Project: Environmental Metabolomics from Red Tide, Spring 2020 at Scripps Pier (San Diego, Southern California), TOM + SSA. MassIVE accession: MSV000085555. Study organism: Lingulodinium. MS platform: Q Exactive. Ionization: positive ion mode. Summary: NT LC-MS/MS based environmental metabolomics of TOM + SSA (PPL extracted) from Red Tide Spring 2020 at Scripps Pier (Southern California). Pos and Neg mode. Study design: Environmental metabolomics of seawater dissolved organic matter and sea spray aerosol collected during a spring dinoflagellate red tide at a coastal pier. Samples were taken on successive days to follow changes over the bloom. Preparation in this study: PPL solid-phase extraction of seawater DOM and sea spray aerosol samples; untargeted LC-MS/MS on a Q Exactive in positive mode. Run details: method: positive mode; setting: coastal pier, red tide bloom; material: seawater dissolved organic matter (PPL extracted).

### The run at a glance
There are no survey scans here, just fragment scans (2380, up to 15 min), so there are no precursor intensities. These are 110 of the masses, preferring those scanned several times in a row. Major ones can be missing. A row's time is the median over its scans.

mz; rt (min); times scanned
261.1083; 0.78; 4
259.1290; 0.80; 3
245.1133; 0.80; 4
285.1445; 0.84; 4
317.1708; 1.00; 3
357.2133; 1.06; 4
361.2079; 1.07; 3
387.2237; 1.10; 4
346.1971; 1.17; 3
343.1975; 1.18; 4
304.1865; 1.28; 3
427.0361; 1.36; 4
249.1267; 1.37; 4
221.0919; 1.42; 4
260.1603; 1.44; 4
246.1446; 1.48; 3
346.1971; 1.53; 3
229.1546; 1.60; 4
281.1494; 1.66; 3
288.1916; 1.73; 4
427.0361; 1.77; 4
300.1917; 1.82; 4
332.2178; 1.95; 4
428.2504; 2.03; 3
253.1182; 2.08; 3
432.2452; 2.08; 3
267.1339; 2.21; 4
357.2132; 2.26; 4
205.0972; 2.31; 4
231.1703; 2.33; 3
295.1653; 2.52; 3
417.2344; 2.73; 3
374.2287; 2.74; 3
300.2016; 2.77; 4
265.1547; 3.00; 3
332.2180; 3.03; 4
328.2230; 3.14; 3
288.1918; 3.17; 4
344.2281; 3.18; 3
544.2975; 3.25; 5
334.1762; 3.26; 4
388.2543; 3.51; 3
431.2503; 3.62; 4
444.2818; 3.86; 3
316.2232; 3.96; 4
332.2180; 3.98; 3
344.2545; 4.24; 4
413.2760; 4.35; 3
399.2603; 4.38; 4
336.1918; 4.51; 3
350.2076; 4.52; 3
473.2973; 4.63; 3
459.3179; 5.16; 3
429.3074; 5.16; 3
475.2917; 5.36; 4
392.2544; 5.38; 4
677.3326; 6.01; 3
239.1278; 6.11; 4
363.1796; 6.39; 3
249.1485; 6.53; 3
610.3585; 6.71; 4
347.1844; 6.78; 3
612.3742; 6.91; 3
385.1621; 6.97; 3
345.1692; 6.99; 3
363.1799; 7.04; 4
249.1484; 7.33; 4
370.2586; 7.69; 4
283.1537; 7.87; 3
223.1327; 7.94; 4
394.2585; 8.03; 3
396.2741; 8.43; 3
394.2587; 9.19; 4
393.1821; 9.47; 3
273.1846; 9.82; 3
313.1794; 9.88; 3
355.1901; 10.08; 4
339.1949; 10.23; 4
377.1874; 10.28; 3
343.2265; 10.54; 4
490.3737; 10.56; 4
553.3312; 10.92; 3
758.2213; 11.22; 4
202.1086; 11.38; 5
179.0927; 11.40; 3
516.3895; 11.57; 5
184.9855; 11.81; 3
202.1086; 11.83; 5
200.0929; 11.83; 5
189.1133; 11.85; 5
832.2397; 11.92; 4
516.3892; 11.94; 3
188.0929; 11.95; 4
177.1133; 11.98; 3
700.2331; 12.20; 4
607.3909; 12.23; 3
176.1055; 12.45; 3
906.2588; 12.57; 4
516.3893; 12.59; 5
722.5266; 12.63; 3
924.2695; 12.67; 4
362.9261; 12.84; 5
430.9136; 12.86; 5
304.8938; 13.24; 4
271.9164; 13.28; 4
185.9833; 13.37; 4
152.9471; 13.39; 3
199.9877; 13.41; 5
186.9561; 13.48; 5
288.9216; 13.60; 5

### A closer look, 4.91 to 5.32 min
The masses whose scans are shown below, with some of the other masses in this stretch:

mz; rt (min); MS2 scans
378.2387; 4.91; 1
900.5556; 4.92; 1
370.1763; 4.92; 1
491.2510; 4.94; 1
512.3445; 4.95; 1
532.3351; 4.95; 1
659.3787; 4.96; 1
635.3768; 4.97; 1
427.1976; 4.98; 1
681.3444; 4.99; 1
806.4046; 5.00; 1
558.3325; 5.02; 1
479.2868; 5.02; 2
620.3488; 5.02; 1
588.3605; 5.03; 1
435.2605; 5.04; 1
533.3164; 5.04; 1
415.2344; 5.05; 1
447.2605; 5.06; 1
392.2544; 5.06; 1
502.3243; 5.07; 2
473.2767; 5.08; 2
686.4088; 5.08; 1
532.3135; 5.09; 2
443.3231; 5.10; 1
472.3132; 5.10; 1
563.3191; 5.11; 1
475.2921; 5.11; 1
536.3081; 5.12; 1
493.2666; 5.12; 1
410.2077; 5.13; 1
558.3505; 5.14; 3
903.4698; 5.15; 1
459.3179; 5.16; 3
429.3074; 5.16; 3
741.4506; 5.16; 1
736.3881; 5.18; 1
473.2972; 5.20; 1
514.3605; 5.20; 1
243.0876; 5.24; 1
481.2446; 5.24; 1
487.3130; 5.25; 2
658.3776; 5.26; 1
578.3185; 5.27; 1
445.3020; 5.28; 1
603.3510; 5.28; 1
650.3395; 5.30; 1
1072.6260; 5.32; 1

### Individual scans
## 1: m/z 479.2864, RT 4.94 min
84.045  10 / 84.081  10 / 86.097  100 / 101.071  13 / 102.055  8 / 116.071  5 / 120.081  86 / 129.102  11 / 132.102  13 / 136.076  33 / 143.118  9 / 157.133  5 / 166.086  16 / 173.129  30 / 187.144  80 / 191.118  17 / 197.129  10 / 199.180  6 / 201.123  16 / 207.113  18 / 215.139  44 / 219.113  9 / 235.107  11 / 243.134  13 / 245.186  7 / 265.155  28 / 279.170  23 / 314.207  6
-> Ion C24H39N4O6+, likely [M+H]+ of C24H38N4O6; structure open. Class: Polypeptides.
Fragment ions: m/z 84.045 C4H6NO+ | m/z 84.081 C5H10N+ | m/z 86.097 C5H12N+ | m/z 101.071 C4H9N2O+ | m/z 102.055 C4H8NO2+ | m/z 116.071 C5H10NO2+ | m/z 132.102 C6H14NO2+ | m/z 136.076 C8H10NO+ | m/z 143.118 C7H15N2O+ | m/z 157.133 C8H17N2O+ | m/z 166.086 C9H12NO2+ | m/z 173.129 C8H17N2O2+ | m/z 187.144 C9H19N2O2+ | m/z 191.118 C11H15N2O+ | m/z 197.129 C10H17N2O2+ | m/z 199.180 C11H23N2O+ | m/z 201.123 C9H17N2O3+ | m/z 207.113 C11H15N2O2+ | m/z 215.139 C10H19N2O3+ | m/z 219.113 C12H15N2O2+ | m/z 235.107 C12H15N2O3+ | m/z 243.134 C11H19N2O4+ | m/z 245.186 C12H25N2O3+ | m/z 265.155 C14H21N2O3+ | m/z 279.170 C15H23N2O3+ | m/z 314.207 C15H28N3O4+

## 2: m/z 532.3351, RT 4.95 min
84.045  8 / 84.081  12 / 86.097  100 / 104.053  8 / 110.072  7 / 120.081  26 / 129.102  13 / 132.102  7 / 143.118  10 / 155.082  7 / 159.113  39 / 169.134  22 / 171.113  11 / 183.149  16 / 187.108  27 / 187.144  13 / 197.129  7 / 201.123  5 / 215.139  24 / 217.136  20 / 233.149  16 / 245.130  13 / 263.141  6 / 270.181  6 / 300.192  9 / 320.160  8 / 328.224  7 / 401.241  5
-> Low-mass fragments fit 171.113 C8H15N2O2+, 169.134 C9H17N2O+, 159.113 C7H15N2O2+, 155.082 C7H11N2O2+, 143.118 C7H15N2O+, 132.102 C6H14NO2+, 110.072 C5H8N3+, 86.097 C5H12N+, 84.081 C5H10N+, 84.045 C4H6NO+. Often a marker: 86.097 (leucine or isoleucine immonium); isomers are possible.

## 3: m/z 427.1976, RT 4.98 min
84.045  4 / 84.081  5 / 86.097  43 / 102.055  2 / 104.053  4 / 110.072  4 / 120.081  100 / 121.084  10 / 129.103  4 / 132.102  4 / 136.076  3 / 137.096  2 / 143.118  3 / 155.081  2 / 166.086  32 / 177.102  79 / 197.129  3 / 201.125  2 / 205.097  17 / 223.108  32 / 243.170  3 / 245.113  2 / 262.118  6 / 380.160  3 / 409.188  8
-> Ion C22H27N4O5+, likely [M+H]+ of C22H26N4O5; structure open. Class: Carboxylic acids and derivatives.
Fragment ions: m/z 84.081 C5H10N+ | m/z 86.097 C5H12N+ | m/z 132.102 C6H14NO2+ | m/z 166.086 C9H12NO2+ | m/z 177.102 C10H13N2O+ | m/z 205.097 C11H13N2O2+ | m/z 223.108 C11H15N2O3+ | m/z 262.118 C13H16N3O3+ | m/z 409.188 C22H25N4O4+ (H2O lost)
Candidates for C22H26N4O5 [M+H]+, with the chance of each: PheGlyGlyPhe, NC(Cc1ccccc1)C(=O)NCC(=O)NCC(=O)NC(Cc1ccccc1)C(=O)O: 0.12 | NCC(=O)NC(Cc1ccccc1)C(=O)NCC(=O)NC(Cc1ccccc1)C(=O)O (in silico): 0.09 | NC(Cc1ccccc1)C(=O)NCC(=O)NC(Cc1ccccc1)C(=O)NCC(=O)O: 0.03 | NCC(=O)NC(Cc1ccccc1)C(=O)OC(=O)C(Cc1ccccc1)NC(=O)CN (in silico): 0.03 | none of these: 0.73

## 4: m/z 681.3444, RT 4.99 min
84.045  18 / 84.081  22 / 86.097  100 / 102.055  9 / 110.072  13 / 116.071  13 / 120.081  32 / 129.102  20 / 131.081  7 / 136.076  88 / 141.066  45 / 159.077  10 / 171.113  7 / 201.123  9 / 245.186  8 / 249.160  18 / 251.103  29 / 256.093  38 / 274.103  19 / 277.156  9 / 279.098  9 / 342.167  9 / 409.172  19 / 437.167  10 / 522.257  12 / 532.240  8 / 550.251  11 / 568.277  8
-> Ion C31H49N6O11+, likely [M+H]+ of C31H48N6O11; structure open. Class: Polypeptides.
Fragment ions: m/z 84.045 C4H6NO+ | m/z 84.081 C5H10N+ | m/z 86.097 C5H12N+ | m/z 102.055 C4H8NO2+ | m/z 110.072 C5H8N3+ | m/z 116.071 C5H10NO2+ | m/z 131.081 C5H11N2O2+ | m/z 136.076 C8H10NO+ | m/z 141.066 C6H9N2O2+ | m/z 159.077 C6H11N2O3+ | m/z 171.113 C8H15N2O2+ | m/z 201.123 C9H17N2O3+ | m/z 245.186 C12H25N2O3+ | m/z 249.160 C14H21N2O2+ | m/z 251.103 C12H15N2O4+ | m/z 256.093 C10H14N3O5+ | m/z 274.103 C10H16N3O6+ | m/z 277.156 C15H21N2O3+ | m/z 342.167 C15H24N3O6+ | m/z 437.167 C19H25N4O8+ | m/z 522.257 C24H36N5O8+ | m/z 532.240 C25H34N5O8+ | m/z 550.251 C25H36N5O9+

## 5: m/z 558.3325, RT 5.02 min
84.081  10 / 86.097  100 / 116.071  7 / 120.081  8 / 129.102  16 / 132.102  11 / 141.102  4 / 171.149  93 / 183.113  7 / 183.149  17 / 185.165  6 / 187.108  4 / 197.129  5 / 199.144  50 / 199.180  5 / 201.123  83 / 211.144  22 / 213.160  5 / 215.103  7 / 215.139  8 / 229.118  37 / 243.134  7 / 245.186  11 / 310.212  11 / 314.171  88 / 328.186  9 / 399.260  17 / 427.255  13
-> Low-mass fragments fit 171.149 C9H19N2O+, 132.102 C6H14NO2+, 116.071 C5H10NO2+, 86.097 C5H12N+, 84.081 C5H10N+. Often a marker: 86.097 (leucine or isoleucine immonium); isomers are possible.

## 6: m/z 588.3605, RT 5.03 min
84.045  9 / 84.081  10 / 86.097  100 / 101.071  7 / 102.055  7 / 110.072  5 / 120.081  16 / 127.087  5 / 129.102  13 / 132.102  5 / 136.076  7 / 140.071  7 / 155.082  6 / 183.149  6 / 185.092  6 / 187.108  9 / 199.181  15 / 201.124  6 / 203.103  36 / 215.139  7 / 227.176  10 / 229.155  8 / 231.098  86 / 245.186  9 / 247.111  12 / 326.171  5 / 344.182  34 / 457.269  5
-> Ion C27H50N5O9+, likely [M+H]+ of C27H49N5O9; structure open. Class: Carboxylic acids and derivatives.
Fragment ions: m/z 84.045 C4H6NO+ | m/z 84.081 C5H10N+ | m/z 86.097 C5H12N+ | m/z 101.071 C4H9N2O+ | m/z 102.055 C4H8NO2+ | m/z 110.072 C5H8N3+ | m/z 127.087 C6H11N2O+ | m/z 132.102 C6H14NO2+ | m/z 136.076 C8H10NO+ | m/z 140.071 C7H10NO2+ | m/z 155.082 C7H11N2O2+ | m/z 183.149 C10H19N2O+ | m/z 185.092 C8H13N2O3+ | m/z 187.108 C8H15N2O3+ | m/z 199.181 C11H23N2O+ | m/z 201.124 C9H17N2O3+ | m/z 203.103 C8H15N2O4+ | m/z 215.139 C10H19N2O3+ | m/z 227.176 C12H23N2O2+ | m/z 229.155 C11H21N2O3+ | m/z 231.098 C9H15N2O5+ | m/z 245.186 C12H25N2O3+ | m/z 247.111 C16H13N3+• | m/z 326.171 C15H24N3O5+ | m/z 344.182 C15H26N3O6+

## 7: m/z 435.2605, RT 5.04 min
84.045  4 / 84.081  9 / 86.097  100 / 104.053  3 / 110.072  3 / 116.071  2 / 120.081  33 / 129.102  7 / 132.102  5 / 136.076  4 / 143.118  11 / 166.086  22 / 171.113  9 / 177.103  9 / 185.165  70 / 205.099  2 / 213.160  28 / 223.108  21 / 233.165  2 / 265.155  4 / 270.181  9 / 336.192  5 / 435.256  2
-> Ion C22H35N4O5+, likely [M+H]+ of C22H34N4O5; structure open. Class: Polypeptides.
Fragment ions: m/z 84.045 C4H6NO+ | m/z 84.081 C5H10N+ | m/z 86.097 C5H12N+ | m/z 132.102 C6H14NO2+ | m/z 143.118 C7H15N2O+ | m/z 166.086 C9H12NO2+ | m/z 171.113 C8H15N2O2+ | m/z 177.103 C10H13N2O+ | m/z 185.165 C10H21N2O+ | m/z 213.160 C11H21N2O2+ | m/z 223.108 C11H15N2O3+ | m/z 270.181 C13H24N3O3+ | m/z 336.192 C17H26N3O4+ (C5H9NO lost) | m/z 435.256 precursor

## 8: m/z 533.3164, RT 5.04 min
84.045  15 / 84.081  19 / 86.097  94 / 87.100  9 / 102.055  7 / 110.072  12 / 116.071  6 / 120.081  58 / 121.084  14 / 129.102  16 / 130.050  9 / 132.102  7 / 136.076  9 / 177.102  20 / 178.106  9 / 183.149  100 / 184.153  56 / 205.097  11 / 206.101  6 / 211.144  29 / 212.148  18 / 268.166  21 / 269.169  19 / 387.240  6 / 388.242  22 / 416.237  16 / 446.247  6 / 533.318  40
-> Low-mass fragments fit 136.076 C8H10NO+, 132.102 C6H14NO2+, 130.050 C5H8NO3+, 116.071 C5H10NO2+, 110.072 C5H8N3+, 102.055 C4H8NO2+, 86.097 C5H12N+, 84.081 C5H10N+, 84.045 C4H6NO+. Often a marker: 86.097 (leucine or isoleucine immonium), 84.081 (lysine or pipecolate immonium); isomers are possible.

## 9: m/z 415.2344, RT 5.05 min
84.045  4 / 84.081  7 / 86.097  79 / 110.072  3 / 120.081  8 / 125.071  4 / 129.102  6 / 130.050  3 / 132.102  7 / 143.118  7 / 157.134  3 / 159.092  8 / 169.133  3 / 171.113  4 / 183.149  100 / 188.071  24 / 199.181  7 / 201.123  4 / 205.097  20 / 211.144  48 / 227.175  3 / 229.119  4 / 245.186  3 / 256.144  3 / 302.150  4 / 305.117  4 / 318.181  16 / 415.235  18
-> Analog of Neogen (CCC(C)C(N)C(=O)NC(CCC(=O)O)C(=O)NC(Cc1c[nH]c2ccccc12)C(=O)O); mass difference -31.9898, -O2. 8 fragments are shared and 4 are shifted. Ion C22H31N4O4+, neutral C22H30N4O4. The formula is firmer than the structure.
Fragment ions: m/z 84.045 C4H6NO+ | m/z 86.097 C5H12N+ | m/z 110.072 C5H8N3+ | m/z 125.071 C6H9N2O+ | m/z 159.092 C10H11N2+ | m/z 183.149 C10H19N2O+ | m/z 188.071 C11H10NO2+ | m/z 205.097 C11H13N2O2+ | m/z 211.144 C11H19N2O2+ | m/z 302.150 C16H20N3O3+ | m/z 415.235 precursor

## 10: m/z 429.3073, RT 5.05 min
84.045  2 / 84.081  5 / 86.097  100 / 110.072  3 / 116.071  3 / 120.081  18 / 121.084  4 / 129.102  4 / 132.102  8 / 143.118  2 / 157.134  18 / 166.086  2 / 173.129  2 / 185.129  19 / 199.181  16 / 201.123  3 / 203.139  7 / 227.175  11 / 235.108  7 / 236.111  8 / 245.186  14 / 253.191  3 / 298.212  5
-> Ion C21H41N4O5+, likely [M+H]+ of C21H40N4O5; structure open. Class: Polypeptides.
Fragment ions: m/z 84.081 C5H10N+ | m/z 86.097 C5H12N+ | m/z 132.102 C6H14NO2+ | m/z 157.134 C8H17N2O+ | m/z 185.129 C9H17N2O2+ | m/z 199.181 C11H23N2O+ | m/z 203.139 C9H19N2O3+ | m/z 227.175 C12H23N2O2+ | m/z 235.108 C12H15N2O3+ | m/z 245.186 C12H25N2O3+ | m/z 298.212 C15H28N3O3+

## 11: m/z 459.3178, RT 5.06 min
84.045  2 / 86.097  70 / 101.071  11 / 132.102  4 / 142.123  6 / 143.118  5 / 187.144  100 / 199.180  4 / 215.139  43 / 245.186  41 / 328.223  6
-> Ion C22H43N4O6+, likely [M+H]+ of C22H42N4O6; structure open.
Fragment ions: m/z 86.097 C5H12N+ | m/z 101.071 C4H9N2O+ | m/z 142.123 C8H16NO+ | m/z 143.118 C7H15N2O+ | m/z 187.144 C9H19N2O2+ | m/z 215.139 C10H19N2O3+ | m/z 245.186 C12H25N2O3+ | m/z 328.223 C16H30N3O4+

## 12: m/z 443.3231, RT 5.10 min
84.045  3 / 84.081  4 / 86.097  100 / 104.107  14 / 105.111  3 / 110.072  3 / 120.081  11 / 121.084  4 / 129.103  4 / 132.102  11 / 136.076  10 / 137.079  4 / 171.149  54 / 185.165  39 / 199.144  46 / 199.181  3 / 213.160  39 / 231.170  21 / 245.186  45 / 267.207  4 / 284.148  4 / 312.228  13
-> Ion C22H43N4O5+, likely [M+H]+ of C22H42N4O5; structure open.
Fragment ions: m/z 84.081 C5H10N+ | m/z 86.097 C5H12N+ | m/z 104.107 C5H14NO+ | m/z 132.102 C6H14NO2+ | m/z 136.076 C8H10NO+ | m/z 171.149 C9H19N2O+ | m/z 185.165 C10H21N2O+ | m/z 199.144 C10H19N2O2+ | m/z 213.160 C11H21N2O2+ | m/z 231.170 C11H23N2O3+ | m/z 245.186 C12H25N2O3+ | m/z 267.207 C15H27N2O2+ | m/z 312.228 C16H30N3O3+

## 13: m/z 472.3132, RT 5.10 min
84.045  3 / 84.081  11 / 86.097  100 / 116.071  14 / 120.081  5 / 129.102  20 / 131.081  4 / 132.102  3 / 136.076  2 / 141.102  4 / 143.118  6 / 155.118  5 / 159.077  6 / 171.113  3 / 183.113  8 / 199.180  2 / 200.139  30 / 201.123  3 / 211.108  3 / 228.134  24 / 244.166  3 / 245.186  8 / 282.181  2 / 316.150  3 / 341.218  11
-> Ion C22H42N5O6+, likely [M+H]+ of C22H41N5O6; structure open.
Fragment ions: m/z 84.081 C5H10N+ | m/z 86.097 C5H12N+ | m/z 116.071 C5H10NO2+ | m/z 131.081 C5H11N2O2+ | m/z 143.118 C7H15N2O+ | m/z 155.118 C8H15N2O+ | m/z 159.077 C6H11N2O3+ | m/z 183.113 C9H15N2O2+ | m/z 200.139 C9H18N3O2+ | m/z 228.134 C10H18N3O3+ | m/z 245.186 C12H25N2O3+ | m/z 341.218 C16H29N4O4+

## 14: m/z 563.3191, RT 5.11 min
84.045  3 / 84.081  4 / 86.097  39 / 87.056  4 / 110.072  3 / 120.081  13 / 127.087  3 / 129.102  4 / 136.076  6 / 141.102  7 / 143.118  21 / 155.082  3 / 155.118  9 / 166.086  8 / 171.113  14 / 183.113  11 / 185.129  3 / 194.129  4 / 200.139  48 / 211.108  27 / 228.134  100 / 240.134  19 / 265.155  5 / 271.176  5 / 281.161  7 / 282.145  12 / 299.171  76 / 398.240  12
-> Ion C27H43N6O7+, likely [M+H]+ of C27H42N6O7; structure open. Class: Carboxylic acids and derivatives.
Fragment ions: m/z 86.097 C5H12N+ | m/z 136.076 C8H10NO+ | m/z 141.102 C7H13N2O+ | m/z 143.118 C7H15N2O+ | m/z 155.118 C8H15N2O+ | m/z 166.086 C9H12NO2+ | m/z 171.113 C8H15N2O2+ | m/z 183.113 C9H15N2O2+ | m/z 200.139 C9H18N3O2+ | m/z 211.108 C10H15N2O3+ | m/z 228.134 C10H18N3O3+ | m/z 240.134 C11H18N3O3+ | m/z 265.155 C14H21N2O3+ | m/z 271.176 C12H23N4O3+ | m/z 281.161 C13H21N4O3+ | m/z 282.145 C13H20N3O4+ | m/z 299.171 C13H23N4O4+ | m/z 398.240 C18H32N5O5+
Candidates for C27H42N6O7 [M+H]+, with the chance of each: CC(C)CC(NC(=O)C(N)CC(N)=O)C(=O)NC(C)C(=O)NC(C(=O)NC(Cc1ccccc1)C(=O)O)C(C)C (in silico): 0.20 | none of these: 0.80

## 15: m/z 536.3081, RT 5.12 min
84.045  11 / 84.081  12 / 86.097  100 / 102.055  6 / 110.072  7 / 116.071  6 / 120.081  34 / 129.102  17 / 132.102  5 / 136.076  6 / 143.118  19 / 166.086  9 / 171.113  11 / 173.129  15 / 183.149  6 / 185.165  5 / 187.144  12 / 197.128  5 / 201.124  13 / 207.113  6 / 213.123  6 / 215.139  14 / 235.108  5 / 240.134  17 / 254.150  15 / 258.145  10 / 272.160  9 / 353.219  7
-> Ion formula probably C26H42N5O7+. The call may need more than this one scan.
Fragment ions: m/z 84.045 C4H6NO+ | m/z 84.081 C5H10N+ | m/z 86.097 C5H12N+ | m/z 102.055 C4H8NO2+ | m/z 110.072 C5H8N3+ | m/z 116.071 C5H10NO2+ | m/z 132.102 C6H14NO2+ | m/z 136.076 C8H10NO+ | m/z 143.118 C7H15N2O+ | m/z 166.086 C9H12NO2+ | m/z 171.113 C8H15N2O2+ | m/z 173.129 C8H17N2O2+ | m/z 183.149 C10H19N2O+ | m/z 185.165 C10H21N2O+ | m/z 187.144 C9H19N2O2+ | m/z 197.128 C10H17N2O2+ | m/z 201.124 C9H17N2O3+ | m/z 207.113 C11H15N2O2+ | m/z 213.123 C10H17N2O3+ | m/z 215.139 C10H19N2O3+ | m/z 235.108 C12H15N2O3+ | m/z 240.134 C11H18N3O3+ | m/z 254.150 C12H20N3O3+ | m/z 258.145 C11H20N3O4+ | m/z 272.160 C12H22N3O4+ | m/z 353.219 C17H29N4O4+
Candidates for C26H41N5O7 [M+H]+, with the chance of each: CCC(C)C(N)C(=O)NC(CCC(=O)O)C(=O)NC(CCCCN)C(=O)NC(Cc1ccccc1)C(=O)O (in silico): 0.14 | none of these: 0.86

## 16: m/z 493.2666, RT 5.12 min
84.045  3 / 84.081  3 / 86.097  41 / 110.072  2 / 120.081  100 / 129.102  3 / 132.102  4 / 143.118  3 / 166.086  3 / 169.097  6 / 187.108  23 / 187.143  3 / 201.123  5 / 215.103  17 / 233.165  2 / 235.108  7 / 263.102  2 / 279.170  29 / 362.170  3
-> Ion C24H37N4O7+, likely [M+H]+ of C24H36N4O7; structure open. Class: Polypeptides.
Fragment ions: m/z 86.097 C5H12N+ | m/z 132.102 C6H14NO2+ | m/z 169.097 C8H13N2O2+ | m/z 187.108 C8H15N2O3+ | m/z 201.123 C9H17N2O3+ | m/z 215.103 C9H15N2O4+ | m/z 235.108 C12H15N2O3+ | m/z 279.170 C15H23N2O3+

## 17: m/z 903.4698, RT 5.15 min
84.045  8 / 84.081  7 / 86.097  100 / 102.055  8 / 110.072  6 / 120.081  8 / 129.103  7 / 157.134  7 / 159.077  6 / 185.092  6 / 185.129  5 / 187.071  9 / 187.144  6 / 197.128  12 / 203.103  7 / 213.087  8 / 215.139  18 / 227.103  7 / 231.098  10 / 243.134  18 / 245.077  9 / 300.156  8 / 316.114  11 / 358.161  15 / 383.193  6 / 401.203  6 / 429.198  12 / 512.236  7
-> Low-mass fragments fit 159.077 C6H11N2O3+, 157.134 C8H17N2O+, 110.072 C5H8N3+, 102.055 C4H8NO2+, 86.097 C5H12N+, 84.045 C4H6NO+. Often a marker: 86.097 (leucine or isoleucine immonium); isomers are possible.

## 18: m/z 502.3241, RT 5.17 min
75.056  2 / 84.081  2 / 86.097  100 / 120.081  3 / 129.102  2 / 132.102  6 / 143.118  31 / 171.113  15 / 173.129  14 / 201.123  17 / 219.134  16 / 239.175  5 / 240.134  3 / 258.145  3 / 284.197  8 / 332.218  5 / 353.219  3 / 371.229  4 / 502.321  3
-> Ion C23H44N5O7+, likely [M+H]+ of C23H43N5O7; structure open. Class: Carboxylic acids and derivatives.
Fragment ions: m/z 86.097 C5H12N+ | m/z 132.102 C6H14NO2+ | m/z 143.118 C7H15N2O+ | m/z 171.113 C8H15N2O2+ | m/z 173.129 C8H17N2O2+ | m/z 201.123 C9H17N2O3+ | m/z 219.134 C9H19N2O4+ | m/z 239.175 C13H23N2O2+ | m/z 284.197 C14H26N3O3+ | m/z 332.218 C15H30N3O5+ | m/z 371.229 C17H31N4O5+ | m/z 502.321 precursor

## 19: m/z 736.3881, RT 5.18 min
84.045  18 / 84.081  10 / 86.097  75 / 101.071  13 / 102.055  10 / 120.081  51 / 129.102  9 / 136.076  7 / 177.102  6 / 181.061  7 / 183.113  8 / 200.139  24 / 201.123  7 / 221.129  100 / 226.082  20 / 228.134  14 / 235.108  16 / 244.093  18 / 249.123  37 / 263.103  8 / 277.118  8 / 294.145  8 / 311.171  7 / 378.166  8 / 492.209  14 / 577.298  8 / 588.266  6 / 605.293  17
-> Low-mass fragments fit 136.076 C8H10NO+, 102.055 C4H8NO2+, 101.071 C4H9N2O+, 86.097 C5H12N+, 84.081 C5H10N+, 84.045 C4H6NO+. Often a marker: 86.097 (leucine or isoleucine immonium), 84.045 (glutamate or glutamine fragment); isomers are possible.

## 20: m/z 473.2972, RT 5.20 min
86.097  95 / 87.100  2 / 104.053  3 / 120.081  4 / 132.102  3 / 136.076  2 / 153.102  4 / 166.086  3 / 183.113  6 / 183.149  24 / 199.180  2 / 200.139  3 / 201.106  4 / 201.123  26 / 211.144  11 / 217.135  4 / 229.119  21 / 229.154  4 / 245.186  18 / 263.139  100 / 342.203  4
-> Ion C22H41N4O7+, likely [M+H]+ of C22H40N4O7; structure open.
Fragment ions: m/z 86.097 C5H12N+ | m/z 153.102 C8H13N2O+ | m/z 183.113 C9H15N2O2+ | m/z 183.149 C10H19N2O+ | m/z 201.123 C9H17N2O3+ | m/z 211.144 C11H19N2O2+ | m/z 229.119 C10H17N2O4+ | m/z 245.186 C12H25N2O3+ | m/z 342.203 C16H28N3O5+

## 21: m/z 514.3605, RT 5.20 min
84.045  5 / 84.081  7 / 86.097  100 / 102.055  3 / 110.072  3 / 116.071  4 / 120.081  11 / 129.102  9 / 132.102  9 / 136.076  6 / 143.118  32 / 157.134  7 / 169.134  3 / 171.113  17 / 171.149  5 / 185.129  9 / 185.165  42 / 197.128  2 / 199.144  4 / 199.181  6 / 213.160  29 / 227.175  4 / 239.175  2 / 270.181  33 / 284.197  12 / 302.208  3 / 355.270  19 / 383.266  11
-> Ion C25H48N5O6+, likely [M+H]+ of C25H47N5O6; structure open.
Fragment ions: m/z 84.045 C4H6NO+ | m/z 84.081 C5H10N+ | m/z 86.097 C5H12N+ | m/z 116.071 C5H10NO2+ | m/z 132.102 C6H14NO2+ | m/z 136.076 C8H10NO+ | m/z 143.118 C7H15N2O+ | m/z 157.134 C8H17N2O+ | m/z 171.113 C8H15N2O2+ | m/z 171.149 C9H19N2O+ | m/z 185.129 C9H17N2O2+ | m/z 185.165 C10H21N2O+ | m/z 199.144 C10H19N2O2+ | m/z 199.181 C11H23N2O+ | m/z 213.160 C11H21N2O2+ | m/z 270.181 C13H24N3O3+ | m/z 284.197 C14H26N3O3+ | m/z 355.270 C18H35N4O3+ | m/z 383.266 C19H35N4O4+

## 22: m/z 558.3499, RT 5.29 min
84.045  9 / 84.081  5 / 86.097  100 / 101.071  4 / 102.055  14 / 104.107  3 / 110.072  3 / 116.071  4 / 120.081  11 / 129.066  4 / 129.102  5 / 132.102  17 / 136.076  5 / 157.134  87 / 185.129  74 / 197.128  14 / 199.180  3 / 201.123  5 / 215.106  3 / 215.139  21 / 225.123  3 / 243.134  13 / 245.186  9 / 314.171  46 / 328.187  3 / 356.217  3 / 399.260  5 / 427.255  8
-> Ion C26H48N5O8+, likely [M+H]+ of C26H47N5O8; structure open.
Fragment ions: m/z 84.045 C4H6NO+ | m/z 84.081 C5H10N+ | m/z 86.097 C5H12N+ | m/z 101.071 C4H9N2O+ | m/z 102.055 C4H8NO2+ | m/z 116.071 C5H10NO2+ | m/z 132.102 C6H14NO2+ | m/z 136.076 C8H10NO+ | m/z 157.134 C8H17N2O+ | m/z 185.129 C9H17N2O2+ | m/z 197.128 C10H17N2O2+ | m/z 201.123 C9H17N2O3+ | m/z 215.139 C10H19N2O3+ | m/z 243.134 C11H19N2O4+ | m/z 245.186 C12H25N2O3+ | m/z 314.171 C14H24N3O5+ | m/z 399.260 C19H35N4O5+ | m/z 427.255 C20H35N4O6+

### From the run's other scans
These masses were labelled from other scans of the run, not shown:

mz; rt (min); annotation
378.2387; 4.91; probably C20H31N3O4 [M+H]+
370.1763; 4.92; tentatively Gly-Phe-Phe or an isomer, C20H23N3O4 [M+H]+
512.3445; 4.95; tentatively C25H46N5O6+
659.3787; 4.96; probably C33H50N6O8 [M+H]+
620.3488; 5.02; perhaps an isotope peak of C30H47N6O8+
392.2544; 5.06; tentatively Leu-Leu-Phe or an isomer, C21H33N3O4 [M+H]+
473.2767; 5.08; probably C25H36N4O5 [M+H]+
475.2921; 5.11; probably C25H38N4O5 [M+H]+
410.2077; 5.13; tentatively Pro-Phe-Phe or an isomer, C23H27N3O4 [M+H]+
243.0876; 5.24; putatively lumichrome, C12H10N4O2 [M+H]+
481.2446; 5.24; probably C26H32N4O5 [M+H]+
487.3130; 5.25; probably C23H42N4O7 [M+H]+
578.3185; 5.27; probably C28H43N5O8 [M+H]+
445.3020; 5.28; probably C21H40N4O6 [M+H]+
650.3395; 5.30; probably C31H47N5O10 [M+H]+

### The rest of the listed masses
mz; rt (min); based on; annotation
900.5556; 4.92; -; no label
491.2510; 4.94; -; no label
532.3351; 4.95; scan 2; no label
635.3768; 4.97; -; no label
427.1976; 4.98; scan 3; probably C22H26N4O5 [M+H]+
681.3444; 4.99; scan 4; probably C31H48N6O11 [M+H]+
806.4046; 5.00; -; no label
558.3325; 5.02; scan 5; no label
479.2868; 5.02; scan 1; probably C24H38N4O6 [M+H]+
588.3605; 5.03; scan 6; probably C27H49N5O9 [M+H]+
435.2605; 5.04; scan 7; probably C22H34N4O5 [M+H]+
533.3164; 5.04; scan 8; no label
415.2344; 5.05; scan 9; C22H31N4O4+
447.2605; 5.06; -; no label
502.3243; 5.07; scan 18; probably C23H43N5O7 [M+H]+
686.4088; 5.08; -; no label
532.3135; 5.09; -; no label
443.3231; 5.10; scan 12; probably C22H42N4O5 [M+H]+
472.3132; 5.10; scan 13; probably C22H41N5O6 [M+H]+
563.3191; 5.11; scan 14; probably C27H42N6O7 [M+H]+
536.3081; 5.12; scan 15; tentatively C26H42N5O7+
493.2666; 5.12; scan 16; probably C24H36N4O7 [M+H]+
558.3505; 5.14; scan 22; probably C26H47N5O8 [M+H]+
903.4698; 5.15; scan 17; no label
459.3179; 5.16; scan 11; probably C22H42N4O6 [M+H]+
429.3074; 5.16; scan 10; probably C21H40N4O5 [M+H]+
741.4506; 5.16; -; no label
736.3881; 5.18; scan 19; no label
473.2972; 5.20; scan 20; probably C22H40N4O7 [M+H]+
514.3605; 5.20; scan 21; probably C25H47N5O6 [M+H]+
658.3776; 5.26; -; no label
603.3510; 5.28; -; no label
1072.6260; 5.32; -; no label